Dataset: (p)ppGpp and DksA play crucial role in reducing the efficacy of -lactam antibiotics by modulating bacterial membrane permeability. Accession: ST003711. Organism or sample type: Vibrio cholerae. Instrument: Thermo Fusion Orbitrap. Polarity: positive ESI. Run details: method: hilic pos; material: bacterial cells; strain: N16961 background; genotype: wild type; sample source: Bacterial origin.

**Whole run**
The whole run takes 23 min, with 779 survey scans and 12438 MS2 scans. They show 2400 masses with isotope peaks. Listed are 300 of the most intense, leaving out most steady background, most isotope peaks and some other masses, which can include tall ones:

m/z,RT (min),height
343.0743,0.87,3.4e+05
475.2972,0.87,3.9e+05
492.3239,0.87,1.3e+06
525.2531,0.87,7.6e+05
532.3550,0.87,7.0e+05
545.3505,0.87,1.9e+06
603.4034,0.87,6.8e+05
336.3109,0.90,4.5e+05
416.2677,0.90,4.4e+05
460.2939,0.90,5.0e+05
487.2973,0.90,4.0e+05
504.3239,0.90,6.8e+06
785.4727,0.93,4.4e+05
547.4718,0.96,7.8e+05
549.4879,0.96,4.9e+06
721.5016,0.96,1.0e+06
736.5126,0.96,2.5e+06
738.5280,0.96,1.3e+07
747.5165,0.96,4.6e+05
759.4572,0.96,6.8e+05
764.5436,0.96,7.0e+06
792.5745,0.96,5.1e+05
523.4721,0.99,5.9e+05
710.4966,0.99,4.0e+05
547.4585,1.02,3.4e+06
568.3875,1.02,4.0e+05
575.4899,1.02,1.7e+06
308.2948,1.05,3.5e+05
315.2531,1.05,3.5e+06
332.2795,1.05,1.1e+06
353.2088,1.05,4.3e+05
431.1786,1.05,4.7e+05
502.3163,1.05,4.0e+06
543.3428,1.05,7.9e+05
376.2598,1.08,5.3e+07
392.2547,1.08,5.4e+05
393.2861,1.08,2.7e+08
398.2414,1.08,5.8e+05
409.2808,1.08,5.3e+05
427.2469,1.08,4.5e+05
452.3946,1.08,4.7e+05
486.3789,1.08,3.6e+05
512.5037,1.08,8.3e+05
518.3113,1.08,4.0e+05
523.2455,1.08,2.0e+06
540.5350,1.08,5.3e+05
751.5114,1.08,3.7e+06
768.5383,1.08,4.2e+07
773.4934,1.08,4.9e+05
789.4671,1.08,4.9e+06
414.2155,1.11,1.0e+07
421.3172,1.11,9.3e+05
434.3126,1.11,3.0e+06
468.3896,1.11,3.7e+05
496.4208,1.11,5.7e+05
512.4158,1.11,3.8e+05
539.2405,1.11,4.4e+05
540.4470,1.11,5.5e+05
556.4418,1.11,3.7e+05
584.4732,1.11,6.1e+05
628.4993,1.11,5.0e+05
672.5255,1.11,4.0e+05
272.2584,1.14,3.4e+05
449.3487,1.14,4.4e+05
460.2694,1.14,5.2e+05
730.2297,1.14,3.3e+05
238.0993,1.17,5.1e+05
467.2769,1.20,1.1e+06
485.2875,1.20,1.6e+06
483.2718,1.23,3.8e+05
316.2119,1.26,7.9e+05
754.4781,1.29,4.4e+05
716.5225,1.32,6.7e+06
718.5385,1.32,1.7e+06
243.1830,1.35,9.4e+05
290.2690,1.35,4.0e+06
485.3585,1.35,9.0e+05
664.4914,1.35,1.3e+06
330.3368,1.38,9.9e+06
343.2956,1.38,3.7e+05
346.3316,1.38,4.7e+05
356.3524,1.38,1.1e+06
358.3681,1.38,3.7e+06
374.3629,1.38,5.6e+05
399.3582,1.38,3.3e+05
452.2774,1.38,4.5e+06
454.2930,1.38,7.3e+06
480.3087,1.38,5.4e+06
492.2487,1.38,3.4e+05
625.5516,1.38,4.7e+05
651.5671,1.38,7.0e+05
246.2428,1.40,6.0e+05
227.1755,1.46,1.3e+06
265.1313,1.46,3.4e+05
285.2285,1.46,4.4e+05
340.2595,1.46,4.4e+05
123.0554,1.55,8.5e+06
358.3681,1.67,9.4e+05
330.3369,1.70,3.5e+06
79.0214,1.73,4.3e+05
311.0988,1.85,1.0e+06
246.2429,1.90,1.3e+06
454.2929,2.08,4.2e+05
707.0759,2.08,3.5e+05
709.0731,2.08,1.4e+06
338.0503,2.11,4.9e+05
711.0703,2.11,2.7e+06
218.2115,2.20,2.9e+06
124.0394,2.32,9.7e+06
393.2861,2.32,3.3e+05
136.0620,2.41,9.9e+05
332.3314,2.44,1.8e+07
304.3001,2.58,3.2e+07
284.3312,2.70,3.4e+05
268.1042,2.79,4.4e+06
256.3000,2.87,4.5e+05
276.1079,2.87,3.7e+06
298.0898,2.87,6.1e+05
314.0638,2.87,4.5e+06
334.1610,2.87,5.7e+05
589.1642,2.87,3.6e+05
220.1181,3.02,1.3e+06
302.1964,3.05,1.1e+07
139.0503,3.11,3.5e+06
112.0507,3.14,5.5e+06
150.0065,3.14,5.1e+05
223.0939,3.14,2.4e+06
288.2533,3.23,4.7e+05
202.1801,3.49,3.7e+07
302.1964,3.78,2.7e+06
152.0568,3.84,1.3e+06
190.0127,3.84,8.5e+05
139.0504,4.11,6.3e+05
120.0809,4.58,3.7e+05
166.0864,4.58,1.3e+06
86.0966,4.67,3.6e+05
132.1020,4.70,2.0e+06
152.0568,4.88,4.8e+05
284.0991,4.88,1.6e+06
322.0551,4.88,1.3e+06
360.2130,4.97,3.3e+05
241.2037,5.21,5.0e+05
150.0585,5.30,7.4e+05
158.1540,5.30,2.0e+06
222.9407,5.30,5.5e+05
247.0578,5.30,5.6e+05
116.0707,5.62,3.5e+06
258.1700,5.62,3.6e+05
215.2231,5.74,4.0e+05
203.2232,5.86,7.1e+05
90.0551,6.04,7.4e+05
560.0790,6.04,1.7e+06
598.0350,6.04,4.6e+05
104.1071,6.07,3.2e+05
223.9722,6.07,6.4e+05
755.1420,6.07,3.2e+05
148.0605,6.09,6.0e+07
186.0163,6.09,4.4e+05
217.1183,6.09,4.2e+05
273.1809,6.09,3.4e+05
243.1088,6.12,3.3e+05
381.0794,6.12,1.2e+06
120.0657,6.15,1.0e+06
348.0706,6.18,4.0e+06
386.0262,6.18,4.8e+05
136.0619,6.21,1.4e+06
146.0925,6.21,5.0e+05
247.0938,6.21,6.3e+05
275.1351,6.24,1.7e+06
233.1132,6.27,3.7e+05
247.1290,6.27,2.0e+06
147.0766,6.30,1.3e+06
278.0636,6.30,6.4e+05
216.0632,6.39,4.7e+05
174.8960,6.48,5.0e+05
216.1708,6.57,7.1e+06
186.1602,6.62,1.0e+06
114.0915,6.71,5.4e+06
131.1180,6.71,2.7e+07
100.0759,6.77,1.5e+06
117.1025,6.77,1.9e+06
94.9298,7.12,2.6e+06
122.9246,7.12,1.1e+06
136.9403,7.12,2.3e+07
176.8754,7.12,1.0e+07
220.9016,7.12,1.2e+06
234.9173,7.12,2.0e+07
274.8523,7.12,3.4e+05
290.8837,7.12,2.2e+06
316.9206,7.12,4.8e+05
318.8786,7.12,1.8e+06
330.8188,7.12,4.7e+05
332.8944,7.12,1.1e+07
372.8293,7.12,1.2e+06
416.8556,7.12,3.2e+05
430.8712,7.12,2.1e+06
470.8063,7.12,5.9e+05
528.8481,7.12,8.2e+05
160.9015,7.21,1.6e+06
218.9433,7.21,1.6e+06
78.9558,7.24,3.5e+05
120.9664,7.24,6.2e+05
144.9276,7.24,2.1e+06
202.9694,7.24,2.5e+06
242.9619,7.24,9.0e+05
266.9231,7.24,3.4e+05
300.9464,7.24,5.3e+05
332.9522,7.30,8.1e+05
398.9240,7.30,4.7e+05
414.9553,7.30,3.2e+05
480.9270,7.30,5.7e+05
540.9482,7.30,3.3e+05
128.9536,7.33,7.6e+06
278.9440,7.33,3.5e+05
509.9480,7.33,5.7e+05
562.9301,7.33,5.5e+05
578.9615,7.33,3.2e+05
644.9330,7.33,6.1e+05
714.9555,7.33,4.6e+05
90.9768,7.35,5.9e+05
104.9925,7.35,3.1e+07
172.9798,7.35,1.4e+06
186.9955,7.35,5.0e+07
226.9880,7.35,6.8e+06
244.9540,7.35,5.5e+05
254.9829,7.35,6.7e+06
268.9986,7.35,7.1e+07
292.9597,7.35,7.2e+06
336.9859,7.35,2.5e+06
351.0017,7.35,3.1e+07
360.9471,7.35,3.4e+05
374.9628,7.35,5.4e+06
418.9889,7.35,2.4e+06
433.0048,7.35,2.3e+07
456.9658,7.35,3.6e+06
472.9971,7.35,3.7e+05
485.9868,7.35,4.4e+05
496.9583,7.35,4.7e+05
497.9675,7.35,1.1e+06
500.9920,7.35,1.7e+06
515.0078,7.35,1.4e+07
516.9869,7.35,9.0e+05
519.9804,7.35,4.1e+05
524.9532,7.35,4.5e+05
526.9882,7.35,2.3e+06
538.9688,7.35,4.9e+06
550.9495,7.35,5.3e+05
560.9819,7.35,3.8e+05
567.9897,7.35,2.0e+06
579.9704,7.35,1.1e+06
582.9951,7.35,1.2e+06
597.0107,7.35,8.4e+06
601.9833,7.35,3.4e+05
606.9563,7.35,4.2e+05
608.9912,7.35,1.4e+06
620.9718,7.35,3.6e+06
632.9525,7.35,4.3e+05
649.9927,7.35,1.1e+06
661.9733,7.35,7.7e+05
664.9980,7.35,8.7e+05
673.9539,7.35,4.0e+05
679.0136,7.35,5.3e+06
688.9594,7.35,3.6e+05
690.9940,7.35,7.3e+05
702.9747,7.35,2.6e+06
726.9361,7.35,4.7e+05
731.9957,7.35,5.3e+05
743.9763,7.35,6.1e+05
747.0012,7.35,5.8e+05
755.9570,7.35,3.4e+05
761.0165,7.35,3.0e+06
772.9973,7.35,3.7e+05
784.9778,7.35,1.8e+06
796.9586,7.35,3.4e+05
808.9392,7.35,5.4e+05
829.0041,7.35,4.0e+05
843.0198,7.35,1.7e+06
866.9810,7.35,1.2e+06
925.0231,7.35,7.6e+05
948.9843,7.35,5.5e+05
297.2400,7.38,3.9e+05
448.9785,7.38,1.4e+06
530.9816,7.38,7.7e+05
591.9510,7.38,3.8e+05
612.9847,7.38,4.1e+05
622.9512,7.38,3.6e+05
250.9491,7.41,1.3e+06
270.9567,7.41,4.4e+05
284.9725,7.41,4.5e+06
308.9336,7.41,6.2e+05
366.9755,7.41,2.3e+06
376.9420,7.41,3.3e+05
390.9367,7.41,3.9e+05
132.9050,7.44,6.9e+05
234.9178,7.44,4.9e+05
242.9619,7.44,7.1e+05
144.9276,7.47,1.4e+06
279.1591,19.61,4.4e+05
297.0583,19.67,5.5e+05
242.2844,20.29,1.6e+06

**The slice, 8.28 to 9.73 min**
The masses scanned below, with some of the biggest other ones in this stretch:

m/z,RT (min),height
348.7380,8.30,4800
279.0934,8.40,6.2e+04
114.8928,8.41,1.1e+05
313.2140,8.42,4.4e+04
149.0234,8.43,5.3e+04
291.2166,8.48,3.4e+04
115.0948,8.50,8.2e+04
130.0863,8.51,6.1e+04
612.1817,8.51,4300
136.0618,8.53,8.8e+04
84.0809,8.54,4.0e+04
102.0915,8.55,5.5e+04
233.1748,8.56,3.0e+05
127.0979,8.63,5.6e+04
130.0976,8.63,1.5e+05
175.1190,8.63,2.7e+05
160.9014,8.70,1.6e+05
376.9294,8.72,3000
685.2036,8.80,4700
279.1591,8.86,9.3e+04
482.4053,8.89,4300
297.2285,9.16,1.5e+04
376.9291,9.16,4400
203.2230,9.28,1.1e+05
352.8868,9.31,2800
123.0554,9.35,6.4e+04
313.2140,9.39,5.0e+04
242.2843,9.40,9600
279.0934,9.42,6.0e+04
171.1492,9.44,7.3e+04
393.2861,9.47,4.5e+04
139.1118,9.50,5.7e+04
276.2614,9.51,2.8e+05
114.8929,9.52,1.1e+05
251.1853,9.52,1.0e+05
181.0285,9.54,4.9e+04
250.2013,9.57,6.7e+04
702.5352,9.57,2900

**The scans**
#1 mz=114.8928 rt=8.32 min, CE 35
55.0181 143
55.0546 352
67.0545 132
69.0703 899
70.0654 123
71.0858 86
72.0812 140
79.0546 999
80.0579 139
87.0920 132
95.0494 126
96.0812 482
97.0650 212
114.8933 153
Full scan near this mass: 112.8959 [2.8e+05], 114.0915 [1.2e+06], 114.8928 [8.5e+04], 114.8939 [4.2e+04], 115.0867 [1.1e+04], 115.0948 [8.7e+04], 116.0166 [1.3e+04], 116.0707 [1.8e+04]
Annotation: Formula: undetermined. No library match. The spectrum may be mixed.

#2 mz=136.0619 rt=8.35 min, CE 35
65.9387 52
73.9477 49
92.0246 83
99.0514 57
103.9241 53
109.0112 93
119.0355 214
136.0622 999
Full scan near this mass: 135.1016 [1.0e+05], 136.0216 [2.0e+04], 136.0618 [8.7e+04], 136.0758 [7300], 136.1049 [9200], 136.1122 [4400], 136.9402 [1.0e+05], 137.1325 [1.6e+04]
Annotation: Ion formula C5H6N5+; adduct and structure open.

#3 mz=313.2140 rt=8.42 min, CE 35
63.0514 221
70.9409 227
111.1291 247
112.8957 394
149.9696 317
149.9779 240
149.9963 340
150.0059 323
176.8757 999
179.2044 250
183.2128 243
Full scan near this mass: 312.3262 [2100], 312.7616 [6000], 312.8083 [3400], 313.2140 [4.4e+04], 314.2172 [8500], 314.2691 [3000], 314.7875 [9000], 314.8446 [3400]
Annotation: Ion formula C16H34KO3+; adduct and structure open. Another ion of the same compound would help confirm this. Much of the strong signal is not assigned to this ion.

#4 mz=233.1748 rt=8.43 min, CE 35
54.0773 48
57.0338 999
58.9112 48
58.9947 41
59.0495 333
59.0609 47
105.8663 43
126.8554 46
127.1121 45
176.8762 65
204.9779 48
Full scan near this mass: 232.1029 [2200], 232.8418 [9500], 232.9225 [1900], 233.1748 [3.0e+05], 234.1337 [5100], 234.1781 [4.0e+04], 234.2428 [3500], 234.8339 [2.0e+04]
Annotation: Best ion formula, uncertain: C12H25O4+.
Candidates, with the chance of each: 4% CC(O)COC(C)COCC(C)OCC(C)O as [M+H-H2O]+ | 4% Tetrapropylene glycol, CC(O)COC(C)COC(C)COC(C)CO as [M+H-H2O]+ | 3% CC=COCC(C)OCC(C)OCC(C)O as [M+H]+ | 89% not listed
Assigned peaks: 57.0338: C3H5O+ | 59.0495: C3H7O+ | 127.1121: C8H15O+

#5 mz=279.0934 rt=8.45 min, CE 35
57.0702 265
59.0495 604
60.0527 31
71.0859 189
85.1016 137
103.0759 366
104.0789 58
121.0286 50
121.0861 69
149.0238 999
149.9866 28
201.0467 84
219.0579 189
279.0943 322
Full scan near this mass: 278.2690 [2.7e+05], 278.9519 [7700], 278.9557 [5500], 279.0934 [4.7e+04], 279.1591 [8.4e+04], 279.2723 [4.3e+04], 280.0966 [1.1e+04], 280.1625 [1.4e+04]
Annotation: Best ion formula, uncertain: C18H16OP+. Much of the strong signal is not assigned to this ion. The spectrum may be mixed.

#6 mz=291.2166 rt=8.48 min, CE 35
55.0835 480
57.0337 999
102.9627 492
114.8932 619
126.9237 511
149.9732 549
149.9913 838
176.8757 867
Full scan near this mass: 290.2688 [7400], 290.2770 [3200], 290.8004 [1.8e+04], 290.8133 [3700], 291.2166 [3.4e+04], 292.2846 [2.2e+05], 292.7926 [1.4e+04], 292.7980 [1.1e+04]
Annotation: Best ion formula, uncertain: C15H31O5+. Much of the strong signal is not assigned to this ion.

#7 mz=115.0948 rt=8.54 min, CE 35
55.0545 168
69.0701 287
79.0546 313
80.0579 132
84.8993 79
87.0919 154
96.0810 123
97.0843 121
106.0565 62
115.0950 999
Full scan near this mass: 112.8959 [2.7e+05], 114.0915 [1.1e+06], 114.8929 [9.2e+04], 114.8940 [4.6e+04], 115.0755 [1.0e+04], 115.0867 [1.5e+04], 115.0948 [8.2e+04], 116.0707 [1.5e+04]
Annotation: [M+H]+ of C6H11NO; best candidate, uncertain: Caprolactam, OC1=NCCCCC1. What was isolated is the M+1 isotope of that ion. The spectrum may be mixed.

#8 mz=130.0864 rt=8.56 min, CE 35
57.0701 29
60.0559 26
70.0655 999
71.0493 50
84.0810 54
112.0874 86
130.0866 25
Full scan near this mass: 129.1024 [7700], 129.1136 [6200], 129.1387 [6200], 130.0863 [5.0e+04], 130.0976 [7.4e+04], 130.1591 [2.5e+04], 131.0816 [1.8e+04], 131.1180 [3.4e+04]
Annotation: C6H12NO2+; most likely C6H11NO2 as [M+H]+. No structure assigned. The spectrum may be mixed.
Assigned peaks: 70.0655: C4H8N+ (C2H4O2 lost) | 71.0493: C4H7O+ (C2H5NO lost) | 84.0810: C5H10N+ (CH2O2 lost) | 130.0866: C6H12NO2+ (precursor)

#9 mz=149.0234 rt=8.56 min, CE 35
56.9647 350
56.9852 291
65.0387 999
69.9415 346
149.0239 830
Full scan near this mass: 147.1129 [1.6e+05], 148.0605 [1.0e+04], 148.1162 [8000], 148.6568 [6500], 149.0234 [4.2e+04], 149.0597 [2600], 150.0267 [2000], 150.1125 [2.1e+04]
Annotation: Ion formula C8H5O3+; adduct and structure open. May be an in-source fragment.
Assigned peaks: 65.0387: C5H5+ (C3O3 lost) | 149.0239: C8H5O3+ (precursor)

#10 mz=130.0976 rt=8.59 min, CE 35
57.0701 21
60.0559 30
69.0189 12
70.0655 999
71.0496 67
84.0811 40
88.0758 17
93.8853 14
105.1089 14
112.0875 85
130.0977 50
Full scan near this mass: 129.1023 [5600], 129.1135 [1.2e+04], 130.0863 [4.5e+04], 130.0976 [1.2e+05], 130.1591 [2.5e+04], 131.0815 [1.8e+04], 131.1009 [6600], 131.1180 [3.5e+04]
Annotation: Ion formula C5H12N3O+; adduct and structure open. May be an in-source fragment.
Assigned peaks: 70.0655: C4H8N+ (CH4N2O lost) | 71.0496: C4H7O+ (CH5N3 lost) | 112.0875: C5H10N3+ (H2O lost) | 130.0977: C5H12N3O+ (precursor)

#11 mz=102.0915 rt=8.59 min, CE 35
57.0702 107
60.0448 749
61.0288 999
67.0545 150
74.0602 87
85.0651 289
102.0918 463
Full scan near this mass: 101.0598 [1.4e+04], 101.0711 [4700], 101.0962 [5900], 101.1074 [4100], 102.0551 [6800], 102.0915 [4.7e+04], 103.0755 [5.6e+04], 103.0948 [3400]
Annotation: Ion formula C5H12NO+; adduct and structure open.
Assigned peaks: 57.0702: C4H9+ (CH3NO lost) | 60.0448: C2H6NO+ (C3H6 lost) | 67.0545: C5H7+ (H2O + NH3 lost) | 74.0602: C3H8NO+ (C2H4 lost) | 85.0651: C5H9O+ (NH3 lost) | 102.0918: C5H12NO+ (precursor)

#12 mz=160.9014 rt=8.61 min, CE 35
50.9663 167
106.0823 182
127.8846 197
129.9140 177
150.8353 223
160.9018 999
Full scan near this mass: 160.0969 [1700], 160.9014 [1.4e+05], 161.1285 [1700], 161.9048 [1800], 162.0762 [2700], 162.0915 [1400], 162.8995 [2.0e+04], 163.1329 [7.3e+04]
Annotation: Reads as inorganic or metal-containing ion.

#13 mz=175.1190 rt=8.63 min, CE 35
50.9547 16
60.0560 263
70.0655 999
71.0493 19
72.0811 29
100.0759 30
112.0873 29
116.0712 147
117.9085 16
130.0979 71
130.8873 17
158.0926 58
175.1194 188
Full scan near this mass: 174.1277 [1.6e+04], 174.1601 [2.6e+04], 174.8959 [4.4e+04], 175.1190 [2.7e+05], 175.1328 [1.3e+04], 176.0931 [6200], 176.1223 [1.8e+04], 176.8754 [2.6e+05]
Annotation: Arginine, C6H14N4O2, [M+H]+, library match (level 2). SMILES N=C(N)NCCCC(N)C(=O)O Isomers are not excluded.
Assigned peaks: 70.0655: C4H8N+ | 71.0493: C4H7O+ | 72.0811: C4H10N+ | 112.0873: C5H10N3+ (CH5NO2 lost) | 116.0712: C5H10NO2+ from *CCCC(N)C(=O)O | 130.0979: C5H12N3O+ (CH3NO lost) | 158.0926: C6H12N3O2+ (NH3 lost) | 175.1194: C6H15N4O2+ (precursor)

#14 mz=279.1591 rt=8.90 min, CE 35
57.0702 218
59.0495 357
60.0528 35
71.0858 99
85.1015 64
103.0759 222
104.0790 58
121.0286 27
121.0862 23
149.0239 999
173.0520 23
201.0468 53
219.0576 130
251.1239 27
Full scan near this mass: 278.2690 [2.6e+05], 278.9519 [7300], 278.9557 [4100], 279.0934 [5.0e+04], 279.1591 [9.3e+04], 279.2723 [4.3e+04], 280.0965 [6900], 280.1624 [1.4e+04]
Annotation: Ion formula C16H23O4+; adduct and structure open.
Candidates for C16H22O4 [M+H]+, with the chance of each: 15% Octyl hydrogen phthalate, CCCCCCCCOC(=O)c1ccccc1C(=O)O | 7% Diisobutyl phthalate, CC(C)COC(=O)c1ccccc1C(=O)OCC(C)C | 5% Dibutyl phthalate, CCCCOC(=O)c1ccccc1C(=O)OCCCC | 73% not listed
Assigned peaks: 57.0702: C4H9+ | 59.0495: C3H7O+ | 71.0858: C5H11+ | 85.1015: C6H13+ | 103.0759: C5H11O2+ | 149.0239: C8H5O3+

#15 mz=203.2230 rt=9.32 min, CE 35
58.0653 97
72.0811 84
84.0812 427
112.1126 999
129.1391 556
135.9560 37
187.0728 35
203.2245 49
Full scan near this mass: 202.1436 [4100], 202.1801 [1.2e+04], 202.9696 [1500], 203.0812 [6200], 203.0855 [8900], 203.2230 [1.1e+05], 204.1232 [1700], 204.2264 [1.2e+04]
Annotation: Spermine, C10H26N4, [M+H]+, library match (level 2). SMILES NCCCNCCCCNCCCN A positional isomer or stereoisomer could give the same spectrum.
Assigned peaks: 58.0653: C3H8N+ | 72.0811: C4H10N+ | 84.0812: C5H10N+ | 129.1391: C7H17N2+ from *CCCCNCCCN | 203.2245: C10H27N4+ (precursor)

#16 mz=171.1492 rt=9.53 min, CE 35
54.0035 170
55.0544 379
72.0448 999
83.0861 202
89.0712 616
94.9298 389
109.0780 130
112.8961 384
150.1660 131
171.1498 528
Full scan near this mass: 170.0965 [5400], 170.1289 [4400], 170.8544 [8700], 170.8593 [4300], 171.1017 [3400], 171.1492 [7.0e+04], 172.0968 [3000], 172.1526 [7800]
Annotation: [M+H]+ of C9H18N2O; best candidate, uncertain: 3-Cyclohexyl-1,1-dimethylurea, CN(C)C(=O)NC1CCCCC1.
Candidates for C9H18N2O [M+H]+, with the chance of each: 60% 3-Cyclohexyl-1,1-dimethylurea, CN(C)C(=O)NC1CCCCC1 | 5% N,N,4,4,6-pentamethyl-5,6-dihydro-1,3-oxazin-2-amine, CC1CC(C)(C)N=C(N(C)C)O1 | 35% not listed
Assigned peaks: 55.0544: C4H7+ | 72.0448: C3H6NO+ (C6H13N lost) | 83.0861: C6H11+ (C3H8N2O lost) | 89.0712: C3H9N2O+ (C6H10 lost) | 171.1498: C9H19N2O+ (precursor)

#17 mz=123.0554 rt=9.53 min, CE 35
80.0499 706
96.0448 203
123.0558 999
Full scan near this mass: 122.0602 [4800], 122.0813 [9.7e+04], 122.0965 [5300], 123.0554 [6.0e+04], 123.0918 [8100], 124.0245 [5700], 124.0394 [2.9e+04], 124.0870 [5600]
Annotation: [M+H]+ of C6H6N2O; a weak lead is Nicotinamide, NC(=O)c1cccnc1 or something close to it.
Candidates for C6H6N2O [M+H]+, with the chance of each: 44% Nicotinamide, NC(=O)c1cccnc1 | 8% Isonicotinamide, NC(=O)c1ccncc1 | 48% not listed
Assigned peaks: 80.0499: C5H6N+ (HNCO lost) | 96.0448: C5H6NO+ (HCN lost) | 123.0558: C6H7N2O+ (precursor)

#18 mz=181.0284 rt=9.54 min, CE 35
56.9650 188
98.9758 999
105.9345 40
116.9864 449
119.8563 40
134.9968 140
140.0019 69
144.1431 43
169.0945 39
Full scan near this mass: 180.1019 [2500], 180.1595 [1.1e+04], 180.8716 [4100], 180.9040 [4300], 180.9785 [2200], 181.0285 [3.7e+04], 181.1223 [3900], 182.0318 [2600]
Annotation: Reads as inorganic or metal-containing ion.

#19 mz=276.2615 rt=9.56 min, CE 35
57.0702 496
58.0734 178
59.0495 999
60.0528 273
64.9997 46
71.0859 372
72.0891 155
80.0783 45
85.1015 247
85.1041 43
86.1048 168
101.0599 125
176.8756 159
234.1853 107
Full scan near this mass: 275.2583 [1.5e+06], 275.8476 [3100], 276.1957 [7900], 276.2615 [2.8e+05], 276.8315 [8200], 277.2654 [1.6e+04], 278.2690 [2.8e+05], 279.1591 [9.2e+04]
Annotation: C16H35O3+; most likely C16H34O3 as [M+H]+. No structure assigned. What was isolated is the M+1 isotope of that ion.

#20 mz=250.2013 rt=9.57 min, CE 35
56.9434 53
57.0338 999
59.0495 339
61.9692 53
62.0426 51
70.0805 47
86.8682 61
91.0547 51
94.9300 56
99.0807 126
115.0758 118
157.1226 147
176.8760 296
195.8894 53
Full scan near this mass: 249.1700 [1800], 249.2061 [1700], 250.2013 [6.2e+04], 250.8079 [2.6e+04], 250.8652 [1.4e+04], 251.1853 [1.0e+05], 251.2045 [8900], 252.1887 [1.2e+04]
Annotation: Best ion formula, uncertain: C12H28NO4+.
Candidates for C12H24O4 [M+NH4]+, with the chance of each: 31% C=CCOCC(C)OCC(C)OCC(C)O | 5% 2-[2-(2-prop-2-enoxypropoxy)propoxy]propan-1-ol, C=CCOC(C)COC(C)COC(C)CO | 64% not listed
Assigned peaks: 57.0338: C3H5O+ | 59.0495: C3H7O+ | 91.0547: C7H7+ | 99.0807: C6H11O+ | 115.0758: C6H11O2+ | 157.1226: C9H17O2+

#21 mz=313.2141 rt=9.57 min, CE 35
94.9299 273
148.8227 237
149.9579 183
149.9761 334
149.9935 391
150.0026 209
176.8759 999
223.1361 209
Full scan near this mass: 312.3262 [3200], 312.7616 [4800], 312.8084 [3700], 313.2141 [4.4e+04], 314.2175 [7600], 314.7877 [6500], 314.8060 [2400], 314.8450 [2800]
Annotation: Ion formula C16H34KO3+; adduct and structure open. Another ion of the same compound would help confirm this. Much of the strong signal is not assigned to this ion.

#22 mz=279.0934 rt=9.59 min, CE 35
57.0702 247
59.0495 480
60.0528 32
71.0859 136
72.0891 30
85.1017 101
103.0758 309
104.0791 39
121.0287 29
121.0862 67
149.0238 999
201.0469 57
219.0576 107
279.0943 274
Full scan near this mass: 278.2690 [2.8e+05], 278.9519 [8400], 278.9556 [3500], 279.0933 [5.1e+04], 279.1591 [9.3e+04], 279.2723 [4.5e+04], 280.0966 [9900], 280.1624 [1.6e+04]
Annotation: Best ion formula, uncertain: C18H16OP+. Much of the strong signal is not assigned to this ion. The spectrum may be mixed.

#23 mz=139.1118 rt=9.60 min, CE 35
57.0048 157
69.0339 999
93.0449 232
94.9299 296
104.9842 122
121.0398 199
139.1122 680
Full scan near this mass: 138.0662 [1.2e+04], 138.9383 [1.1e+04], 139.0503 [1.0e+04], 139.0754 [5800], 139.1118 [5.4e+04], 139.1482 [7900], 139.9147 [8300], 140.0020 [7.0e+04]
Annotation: Ion formula C9H15O+; adduct and structure open. A better scan would help confirm this.

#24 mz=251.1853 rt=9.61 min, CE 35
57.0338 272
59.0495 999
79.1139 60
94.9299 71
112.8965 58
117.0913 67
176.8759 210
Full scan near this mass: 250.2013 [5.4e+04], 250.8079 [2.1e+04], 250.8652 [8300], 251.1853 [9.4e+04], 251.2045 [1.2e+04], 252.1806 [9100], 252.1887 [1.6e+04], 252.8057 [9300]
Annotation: [M+H]+ of C12H26O5; best candidate, uncertain: Tetrapropylene glycol, CC(O)COC(C)COC(C)COC(C)CO. Class: Organooxygen compounds.
Candidates for C12H26O5 [M+H]+, with the chance of each: 53% Tetrapropylene glycol, CC(O)COC(C)COC(C)COC(C)CO | 6% CC(O)COC(C)COCC(C)OCC(C)O | 5% 1-[2-[2-(2-hydroxypropoxy)propoxy]propoxy]propan-2-ol, CC(O)COCC(C)OCC(C)OCC(C)O | 5% CC(O)COCC(C)OC(C)COCC(C)O | 5% 3-[3-[3-(3-hydroxypropoxy)propoxy]propoxy]propan-1-ol, OCCCOCCCOCCCOCCCO | 26% not listed
Assigned peaks: 57.0338: C3H5O+ | 59.0495: C3H7O+ | 117.0913: C6H13O2+

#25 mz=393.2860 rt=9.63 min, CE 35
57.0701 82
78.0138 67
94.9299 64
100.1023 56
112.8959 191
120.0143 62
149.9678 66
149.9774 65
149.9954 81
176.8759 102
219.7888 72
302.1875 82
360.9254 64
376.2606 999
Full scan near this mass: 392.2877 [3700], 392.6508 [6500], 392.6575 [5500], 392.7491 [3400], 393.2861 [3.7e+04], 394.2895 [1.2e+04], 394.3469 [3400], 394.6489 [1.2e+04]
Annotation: Ion formula C21H37N4O3+; adduct and structure open. A better scan would help confirm this.
Assigned peaks: 57.0701: C4H9+ | 376.2606: C21H34N3O3+ (NH3 lost)

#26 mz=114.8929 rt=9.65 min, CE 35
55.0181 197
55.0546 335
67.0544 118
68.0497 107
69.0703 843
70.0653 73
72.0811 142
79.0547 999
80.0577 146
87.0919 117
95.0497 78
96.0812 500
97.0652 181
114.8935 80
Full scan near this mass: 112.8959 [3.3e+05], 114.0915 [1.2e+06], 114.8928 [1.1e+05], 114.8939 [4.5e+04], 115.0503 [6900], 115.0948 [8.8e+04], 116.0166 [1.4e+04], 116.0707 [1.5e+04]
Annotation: Formula: undetermined. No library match. The spectrum may be mixed.

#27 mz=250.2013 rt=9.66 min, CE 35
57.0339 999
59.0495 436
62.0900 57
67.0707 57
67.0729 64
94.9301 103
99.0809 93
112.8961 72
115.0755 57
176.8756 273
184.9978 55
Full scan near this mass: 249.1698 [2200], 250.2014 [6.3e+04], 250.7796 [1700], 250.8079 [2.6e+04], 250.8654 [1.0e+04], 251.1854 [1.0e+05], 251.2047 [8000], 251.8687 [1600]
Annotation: Best ion formula, uncertain: C12H28NO4+.
Candidates for C12H24O4 [M+NH4]+, with the chance of each: 31% C=CCOCC(C)OCC(C)OCC(C)O | 5% 2-[2-(2-prop-2-enoxypropoxy)propoxy]propan-1-ol, C=CCOC(C)COC(C)COC(C)CO | 64% not listed
Assigned peaks: 57.0339: C3H5O+ | 59.0495: C3H7O+ | 99.0809: C6H11O+ | 115.0755: C6H11O2+

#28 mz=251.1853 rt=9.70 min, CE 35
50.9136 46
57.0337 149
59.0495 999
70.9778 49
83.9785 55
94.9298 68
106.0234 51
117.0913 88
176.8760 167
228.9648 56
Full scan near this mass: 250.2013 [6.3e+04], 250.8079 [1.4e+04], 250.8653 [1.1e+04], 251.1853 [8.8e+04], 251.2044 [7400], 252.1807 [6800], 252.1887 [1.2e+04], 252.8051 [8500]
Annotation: [M+H]+ of C12H26O5; best candidate, uncertain: Tetrapropylene glycol, CC(O)COC(C)COC(C)COC(C)CO. A better scan would help confirm this.
Candidates for C12H26O5 [M+H]+, with the chance of each: 66% Tetrapropylene glycol, CC(O)COC(C)COC(C)COC(C)CO | 3% CC(O)COC(C)COCC(C)OCC(C)O | 31% not listed
Assigned peaks: 57.0337: C3H5O+ | 59.0495: C3H7O+ | 117.0913: C6H13O2+

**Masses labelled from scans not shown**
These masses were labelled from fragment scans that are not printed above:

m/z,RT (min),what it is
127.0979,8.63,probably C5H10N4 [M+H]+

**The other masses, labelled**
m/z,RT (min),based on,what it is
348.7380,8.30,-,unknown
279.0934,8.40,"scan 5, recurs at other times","tentatively C18H16OP+ (the spectrum may be mixed) (perhaps background, or a peak's tail)"
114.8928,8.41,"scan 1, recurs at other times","unknown (perhaps background, or a peak's tail)"
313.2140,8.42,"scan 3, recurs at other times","probably C16H34KO3+ (the spectrum may be mixed) (perhaps background, or a peak's tail)"
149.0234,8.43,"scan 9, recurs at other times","C8H5O3+ (perhaps background, or a peak's tail)"
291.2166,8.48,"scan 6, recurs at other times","tentatively C15H31O5+ (the spectrum may be mixed) (perhaps background, or a peak's tail)"
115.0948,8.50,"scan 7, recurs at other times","perhaps an isotope peak of C6H12NO+ (perhaps background, or a peak's tail)"
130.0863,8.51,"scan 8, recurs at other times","probably C6H11NO2 [M+H]+ (the spectrum may be mixed) (perhaps background, or a peak's tail)"
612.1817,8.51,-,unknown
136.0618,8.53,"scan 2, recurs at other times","probably C5H6N5+ (perhaps background, or a peak's tail)"
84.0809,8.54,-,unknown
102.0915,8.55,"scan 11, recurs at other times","C5H12NO+ (perhaps background, or a peak's tail)"
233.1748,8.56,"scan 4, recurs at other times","tentatively C12H25O4+ (perhaps background, or a peak's tail)"
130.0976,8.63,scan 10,C5H12N3O+
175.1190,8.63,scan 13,"putatively Arginine, C6H14N4O2 [M+H]+"
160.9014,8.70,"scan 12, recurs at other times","probably an inorganic or metal-containing ion (perhaps background, or a peak's tail)"
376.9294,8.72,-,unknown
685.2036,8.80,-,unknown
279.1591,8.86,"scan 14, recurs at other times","C16H23O4+ (perhaps background, or a peak's tail)"
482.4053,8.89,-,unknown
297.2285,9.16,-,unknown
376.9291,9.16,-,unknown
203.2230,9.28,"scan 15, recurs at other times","putatively Spermine, C10H26N4 [M+H]+ (perhaps background, or a peak's tail)"
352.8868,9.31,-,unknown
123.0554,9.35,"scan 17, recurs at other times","tentatively Nicotinamide or an isomer, C6H6N2O [M+H]+ (perhaps background, or a peak's tail)"
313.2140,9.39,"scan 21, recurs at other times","probably C16H34KO3+ (the spectrum may be mixed) (perhaps background, or a peak's tail)"
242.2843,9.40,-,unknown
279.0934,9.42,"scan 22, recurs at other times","tentatively C18H16OP+ (the spectrum may be mixed) (perhaps background, or a peak's tail)"
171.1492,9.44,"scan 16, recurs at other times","tentatively 3-Cyclohexyl-1,1-dimethylurea, C9H18N2O [M+H]+ (perhaps background, or a peak's tail)"
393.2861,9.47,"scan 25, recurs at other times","probably C21H37N4O3+ (perhaps background, or a peak's tail)"
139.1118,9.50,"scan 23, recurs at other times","probably C9H15O+ (perhaps background, or a peak's tail)"
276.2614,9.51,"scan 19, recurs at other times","perhaps an isotope peak of C16H35O3+ (perhaps background, or a peak's tail)"
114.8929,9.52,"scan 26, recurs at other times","unknown (perhaps background, or a peak's tail)"
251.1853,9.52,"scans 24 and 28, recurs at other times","tentatively Tetrapropylene glycol, C12H26O5 [M+H]+, usually a lab contaminant (perhaps background, or a peak's tail)"
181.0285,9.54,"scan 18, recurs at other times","probably an inorganic or metal-containing ion (perhaps background, or a peak's tail)"
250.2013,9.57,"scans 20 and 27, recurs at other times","tentatively C12H28NO4+ (perhaps background, or a peak's tail)"
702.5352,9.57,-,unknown